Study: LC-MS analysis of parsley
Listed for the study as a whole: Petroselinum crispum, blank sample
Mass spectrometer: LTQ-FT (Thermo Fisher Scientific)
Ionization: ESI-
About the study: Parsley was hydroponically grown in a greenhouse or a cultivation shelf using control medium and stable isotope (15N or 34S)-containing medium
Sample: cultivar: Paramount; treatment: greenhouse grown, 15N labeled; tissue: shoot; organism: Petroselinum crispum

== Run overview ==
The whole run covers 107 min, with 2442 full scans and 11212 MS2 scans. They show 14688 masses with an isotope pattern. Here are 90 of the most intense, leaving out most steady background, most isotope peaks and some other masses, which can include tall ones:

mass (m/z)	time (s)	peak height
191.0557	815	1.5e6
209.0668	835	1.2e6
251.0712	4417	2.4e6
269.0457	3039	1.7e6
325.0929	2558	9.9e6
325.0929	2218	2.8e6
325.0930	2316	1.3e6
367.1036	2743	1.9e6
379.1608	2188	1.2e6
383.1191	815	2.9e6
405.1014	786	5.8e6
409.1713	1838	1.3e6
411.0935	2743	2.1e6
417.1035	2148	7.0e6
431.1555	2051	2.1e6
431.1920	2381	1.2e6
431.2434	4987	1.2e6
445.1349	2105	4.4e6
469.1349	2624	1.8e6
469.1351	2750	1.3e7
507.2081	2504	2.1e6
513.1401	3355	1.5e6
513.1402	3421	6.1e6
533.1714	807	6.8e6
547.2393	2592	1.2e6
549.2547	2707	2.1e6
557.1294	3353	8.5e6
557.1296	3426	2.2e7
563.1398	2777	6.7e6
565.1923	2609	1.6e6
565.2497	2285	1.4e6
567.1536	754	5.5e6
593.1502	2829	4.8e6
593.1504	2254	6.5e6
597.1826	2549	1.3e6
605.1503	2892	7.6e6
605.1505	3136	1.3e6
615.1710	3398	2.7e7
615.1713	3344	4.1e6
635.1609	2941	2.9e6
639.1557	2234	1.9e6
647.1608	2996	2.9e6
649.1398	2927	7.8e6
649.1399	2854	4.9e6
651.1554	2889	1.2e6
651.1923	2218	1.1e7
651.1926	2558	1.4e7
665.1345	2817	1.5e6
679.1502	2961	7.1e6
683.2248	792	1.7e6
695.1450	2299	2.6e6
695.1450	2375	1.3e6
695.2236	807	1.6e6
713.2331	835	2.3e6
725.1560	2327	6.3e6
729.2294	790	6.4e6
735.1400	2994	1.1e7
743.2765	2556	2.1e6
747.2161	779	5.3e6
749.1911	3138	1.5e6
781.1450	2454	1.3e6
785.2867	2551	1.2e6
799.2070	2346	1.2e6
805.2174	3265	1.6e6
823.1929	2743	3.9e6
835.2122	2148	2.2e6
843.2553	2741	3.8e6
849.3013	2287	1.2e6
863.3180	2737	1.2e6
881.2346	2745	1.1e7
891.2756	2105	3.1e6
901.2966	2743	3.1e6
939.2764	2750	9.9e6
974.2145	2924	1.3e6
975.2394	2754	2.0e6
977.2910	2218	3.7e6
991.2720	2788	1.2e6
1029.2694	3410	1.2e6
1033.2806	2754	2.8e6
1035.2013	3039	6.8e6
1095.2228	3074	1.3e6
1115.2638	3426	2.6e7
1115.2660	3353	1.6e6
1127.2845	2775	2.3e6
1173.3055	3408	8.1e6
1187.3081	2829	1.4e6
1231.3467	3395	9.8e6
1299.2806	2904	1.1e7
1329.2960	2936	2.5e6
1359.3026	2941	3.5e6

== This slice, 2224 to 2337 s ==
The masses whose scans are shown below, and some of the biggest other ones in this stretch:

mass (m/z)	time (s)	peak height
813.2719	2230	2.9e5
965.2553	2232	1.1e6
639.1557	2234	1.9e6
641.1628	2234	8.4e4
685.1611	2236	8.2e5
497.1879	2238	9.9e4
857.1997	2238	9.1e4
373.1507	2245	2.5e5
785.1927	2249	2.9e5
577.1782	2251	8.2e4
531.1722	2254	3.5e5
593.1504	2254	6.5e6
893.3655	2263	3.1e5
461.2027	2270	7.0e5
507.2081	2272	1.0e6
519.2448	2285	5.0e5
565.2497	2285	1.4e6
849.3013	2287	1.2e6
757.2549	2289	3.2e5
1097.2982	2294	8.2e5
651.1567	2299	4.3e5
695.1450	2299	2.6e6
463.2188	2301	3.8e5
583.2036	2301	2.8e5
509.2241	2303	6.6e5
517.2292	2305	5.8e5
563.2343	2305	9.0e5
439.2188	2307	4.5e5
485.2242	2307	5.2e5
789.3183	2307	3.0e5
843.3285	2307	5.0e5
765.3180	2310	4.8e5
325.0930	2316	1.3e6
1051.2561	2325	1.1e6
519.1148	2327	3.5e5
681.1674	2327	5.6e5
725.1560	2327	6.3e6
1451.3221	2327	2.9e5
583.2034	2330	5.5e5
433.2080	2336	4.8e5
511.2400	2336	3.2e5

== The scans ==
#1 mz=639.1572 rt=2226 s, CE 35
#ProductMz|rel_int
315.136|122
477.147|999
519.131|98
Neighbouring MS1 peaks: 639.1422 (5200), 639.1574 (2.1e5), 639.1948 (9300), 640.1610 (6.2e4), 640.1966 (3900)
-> Ion formula C28H31O17-; adduct and structure open. This scan alone may not settle the call.

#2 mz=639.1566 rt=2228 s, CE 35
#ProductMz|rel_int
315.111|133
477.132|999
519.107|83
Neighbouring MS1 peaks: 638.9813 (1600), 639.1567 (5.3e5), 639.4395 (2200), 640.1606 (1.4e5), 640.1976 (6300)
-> Ion formula C28H31O17-; adduct and structure open. This scan alone may not settle the call. Much of the strong signal is not assigned to this ion.

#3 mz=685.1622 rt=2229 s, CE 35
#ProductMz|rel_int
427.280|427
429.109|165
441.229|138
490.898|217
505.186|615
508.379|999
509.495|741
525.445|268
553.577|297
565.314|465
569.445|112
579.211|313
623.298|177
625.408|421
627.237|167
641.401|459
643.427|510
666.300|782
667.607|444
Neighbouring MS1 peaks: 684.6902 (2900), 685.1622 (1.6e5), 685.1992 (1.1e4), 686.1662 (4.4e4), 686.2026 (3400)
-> Best ion formula, uncertain: C29H33O19-. Much of the strong signal is not assigned to this ion.

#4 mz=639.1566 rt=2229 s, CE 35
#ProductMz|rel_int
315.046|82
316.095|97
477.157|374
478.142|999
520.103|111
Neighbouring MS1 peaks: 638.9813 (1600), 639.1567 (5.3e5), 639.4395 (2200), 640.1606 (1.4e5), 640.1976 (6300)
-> Ion formula C28H31O17-; adduct and structure open. This scan alone may not settle the call. Much of the strong signal is not assigned to this ion.

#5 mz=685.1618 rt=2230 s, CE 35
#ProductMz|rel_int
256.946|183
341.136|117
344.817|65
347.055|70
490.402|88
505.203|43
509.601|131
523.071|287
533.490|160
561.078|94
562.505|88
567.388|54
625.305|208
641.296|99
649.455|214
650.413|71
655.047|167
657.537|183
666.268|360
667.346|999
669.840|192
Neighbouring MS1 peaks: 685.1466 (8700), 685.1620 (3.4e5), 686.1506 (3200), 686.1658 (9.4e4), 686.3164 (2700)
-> Best ion formula, uncertain: C29H33O19-. Much of the strong signal is not assigned to this ion.

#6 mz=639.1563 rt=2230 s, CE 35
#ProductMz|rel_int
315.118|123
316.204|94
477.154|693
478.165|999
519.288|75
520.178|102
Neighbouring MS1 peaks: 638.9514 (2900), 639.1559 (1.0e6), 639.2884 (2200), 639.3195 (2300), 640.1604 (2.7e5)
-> C28H31O17-; most likely C28H32O17 as [M-H]-. No structure assigned. This scan alone may not settle the call. Estimated probability 0.81.
Peak assignments: m/z 315.118 C25H15-

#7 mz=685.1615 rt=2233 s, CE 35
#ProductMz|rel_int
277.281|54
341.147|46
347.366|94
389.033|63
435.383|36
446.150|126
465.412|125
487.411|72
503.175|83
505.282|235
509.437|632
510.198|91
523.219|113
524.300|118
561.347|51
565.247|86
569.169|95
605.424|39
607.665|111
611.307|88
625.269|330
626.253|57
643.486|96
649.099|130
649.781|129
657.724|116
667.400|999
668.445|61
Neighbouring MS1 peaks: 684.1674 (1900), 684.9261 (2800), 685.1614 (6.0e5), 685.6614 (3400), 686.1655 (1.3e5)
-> Comes out with scan 6, and the two masses fit one molecule, C28H32O17, as [M-H]- there and [M+HCOO]- here. So this ion is probably C29H33O19-.

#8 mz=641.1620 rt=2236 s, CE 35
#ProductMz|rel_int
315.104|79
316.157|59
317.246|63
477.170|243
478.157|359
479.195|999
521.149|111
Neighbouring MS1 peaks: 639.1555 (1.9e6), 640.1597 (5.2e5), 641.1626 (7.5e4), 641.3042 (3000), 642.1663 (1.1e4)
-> Best ion formula, uncertain: C28H31O17-. The selected precursor is its M+2 isotope peak.

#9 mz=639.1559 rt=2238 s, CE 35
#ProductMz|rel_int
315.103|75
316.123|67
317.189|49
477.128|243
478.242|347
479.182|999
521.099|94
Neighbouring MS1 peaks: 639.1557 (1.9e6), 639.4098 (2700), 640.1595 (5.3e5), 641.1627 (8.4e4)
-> Ion formula C28H31O17-; adduct and structure open. This scan alone may not settle the call. Much of the strong signal is not assigned to this ion.

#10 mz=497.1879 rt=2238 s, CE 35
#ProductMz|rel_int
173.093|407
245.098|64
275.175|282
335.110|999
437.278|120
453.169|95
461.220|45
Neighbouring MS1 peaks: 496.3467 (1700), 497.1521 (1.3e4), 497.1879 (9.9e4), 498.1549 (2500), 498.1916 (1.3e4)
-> Ranked ion formulas (unconfirmed): C21H29N4O10- 0.11; C23H34N2O6PS- 0.11.

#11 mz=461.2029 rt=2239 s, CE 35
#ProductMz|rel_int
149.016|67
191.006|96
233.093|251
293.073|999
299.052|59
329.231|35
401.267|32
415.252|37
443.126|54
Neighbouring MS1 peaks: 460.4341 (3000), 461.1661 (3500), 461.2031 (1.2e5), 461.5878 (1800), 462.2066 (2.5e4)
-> Ion formula C21H33O11-; adduct and structure open. This scan alone may not settle the call. Much of the strong signal is not assigned to this ion.

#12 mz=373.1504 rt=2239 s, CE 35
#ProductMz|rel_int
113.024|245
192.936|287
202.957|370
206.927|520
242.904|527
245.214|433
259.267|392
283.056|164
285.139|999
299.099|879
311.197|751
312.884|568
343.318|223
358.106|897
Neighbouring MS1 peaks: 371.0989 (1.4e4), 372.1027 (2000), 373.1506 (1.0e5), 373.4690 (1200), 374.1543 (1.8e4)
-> Best ion formula, uncertain: C17H25O9-. This scan alone may not settle the call. Much of the strong signal is not assigned to this ion.

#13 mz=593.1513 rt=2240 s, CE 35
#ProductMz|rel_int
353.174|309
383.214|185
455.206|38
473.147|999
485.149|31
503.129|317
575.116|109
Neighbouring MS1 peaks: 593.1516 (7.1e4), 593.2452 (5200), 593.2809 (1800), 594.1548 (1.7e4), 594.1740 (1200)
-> Ion formula C27H29O15-; adduct and structure open. Estimated probability 0.93. Class: Flavonoids. This scan alone may not settle the call.
Peak assignments: m/z 473.147 C24H25O10- (C3H4O5 lost)

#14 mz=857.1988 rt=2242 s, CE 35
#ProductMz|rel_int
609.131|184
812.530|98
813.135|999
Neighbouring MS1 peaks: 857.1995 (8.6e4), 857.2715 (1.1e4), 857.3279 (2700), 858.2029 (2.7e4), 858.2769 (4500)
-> Best ion formula, uncertain: C36H41O24-. Estimated probability 0.55.
Ranked candidates for C36H42O24 [M-H]-: 16% O=C(O)CC(=O)OCC1OC(OC2C(Oc3c(-c4ccc(O)cc4)oc4cc(OC5OC(CO)C(O)C(O)C5O)cc(O)c4c3=O)OC(CO)C(O)C2O)C(O)C(O)C1O; 5% O=C(O)CC(=O)OCC1OC(Oc2c(-c3ccc(O)cc3)oc3cc(OC4OC(CO)C(O)C(O)C4O)cc(O)c3c2=O)C(OC2OC(CO)C(O)C(O)C2O)C(O)C1O; 79% other
Peak assignments: m/z 813.135 C33H33O24- (C3H8 lost); m/z 609.131 C23H29O19-

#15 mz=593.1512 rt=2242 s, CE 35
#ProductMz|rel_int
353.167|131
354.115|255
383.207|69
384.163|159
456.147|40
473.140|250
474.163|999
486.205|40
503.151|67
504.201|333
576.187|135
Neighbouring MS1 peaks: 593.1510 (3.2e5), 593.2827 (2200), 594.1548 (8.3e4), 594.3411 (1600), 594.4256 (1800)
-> Ion formula C27H29O15-; adduct and structure open. This scan alone may not settle the call. Much of the strong signal is not assigned to this ion.

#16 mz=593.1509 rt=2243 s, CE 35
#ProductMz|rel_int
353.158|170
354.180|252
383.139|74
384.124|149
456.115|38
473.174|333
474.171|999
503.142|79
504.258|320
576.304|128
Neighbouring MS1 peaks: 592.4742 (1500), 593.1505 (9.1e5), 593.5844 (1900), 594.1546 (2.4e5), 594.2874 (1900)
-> Best ion formula, uncertain: C27H29O15-. This scan alone may not settle the call. Much of the strong signal is not assigned to this ion.

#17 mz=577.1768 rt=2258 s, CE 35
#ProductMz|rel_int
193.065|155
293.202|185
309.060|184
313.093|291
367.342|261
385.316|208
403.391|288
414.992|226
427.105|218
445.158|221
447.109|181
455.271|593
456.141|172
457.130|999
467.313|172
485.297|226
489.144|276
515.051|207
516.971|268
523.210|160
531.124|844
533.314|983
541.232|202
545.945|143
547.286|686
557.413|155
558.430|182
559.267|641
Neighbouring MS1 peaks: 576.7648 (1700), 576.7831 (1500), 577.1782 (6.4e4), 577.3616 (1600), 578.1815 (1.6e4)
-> Best ion formula, uncertain: C24H33O16-. Much of the strong signal is not assigned to this ion.

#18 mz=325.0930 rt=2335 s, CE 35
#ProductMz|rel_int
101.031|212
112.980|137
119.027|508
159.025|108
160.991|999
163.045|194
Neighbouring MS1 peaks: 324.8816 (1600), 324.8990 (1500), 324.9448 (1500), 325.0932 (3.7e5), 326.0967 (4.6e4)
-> Best ion formula, uncertain: C15H17O8-. This scan alone may not settle the call. Much of the strong signal is not assigned to this ion.

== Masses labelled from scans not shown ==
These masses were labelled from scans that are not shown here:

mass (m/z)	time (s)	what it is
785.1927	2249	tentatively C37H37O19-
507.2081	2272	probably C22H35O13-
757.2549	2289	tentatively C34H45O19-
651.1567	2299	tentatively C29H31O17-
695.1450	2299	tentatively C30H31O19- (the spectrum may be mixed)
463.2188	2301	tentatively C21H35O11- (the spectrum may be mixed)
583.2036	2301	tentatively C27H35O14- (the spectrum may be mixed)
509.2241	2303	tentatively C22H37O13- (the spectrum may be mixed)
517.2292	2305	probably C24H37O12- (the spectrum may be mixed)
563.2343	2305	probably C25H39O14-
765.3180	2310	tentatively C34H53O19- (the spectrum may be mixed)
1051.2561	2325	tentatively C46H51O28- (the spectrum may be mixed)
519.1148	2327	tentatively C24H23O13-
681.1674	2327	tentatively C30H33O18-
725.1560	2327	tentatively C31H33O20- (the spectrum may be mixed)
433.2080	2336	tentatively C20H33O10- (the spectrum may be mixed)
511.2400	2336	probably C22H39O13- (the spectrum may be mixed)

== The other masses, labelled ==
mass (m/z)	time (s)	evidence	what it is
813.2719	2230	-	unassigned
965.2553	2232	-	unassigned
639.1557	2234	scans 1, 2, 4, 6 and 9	probably C28H32O17 [M-H]-
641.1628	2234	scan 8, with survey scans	probably an isotope peak of 639.1557
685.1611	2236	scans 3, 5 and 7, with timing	probably [M+HCOO]- of the molecule that gives 639.1557 (C28H32O17)
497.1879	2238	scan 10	unassigned
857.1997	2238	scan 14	tentatively C36H41O24-
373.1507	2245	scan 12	tentatively C17H25O9- (the spectrum may be mixed)
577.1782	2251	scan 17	tentatively C24H33O16- (the spectrum may be mixed)
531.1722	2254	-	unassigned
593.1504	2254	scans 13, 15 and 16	probably C27H29O15-
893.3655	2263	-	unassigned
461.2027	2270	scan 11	probably C21H33O11- (the spectrum may be mixed)
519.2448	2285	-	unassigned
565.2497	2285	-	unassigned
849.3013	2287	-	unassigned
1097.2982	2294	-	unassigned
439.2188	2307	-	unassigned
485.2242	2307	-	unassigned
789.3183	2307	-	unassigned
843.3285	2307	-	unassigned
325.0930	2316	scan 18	tentatively C15H17O8- (the spectrum may be mixed)
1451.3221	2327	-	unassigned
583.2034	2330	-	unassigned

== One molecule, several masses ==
- At 2234 s, 2 masses probably come from one molecule, C28H32O17: 639.1557 [M-H]- and 685.1611 [M+HCOO]-.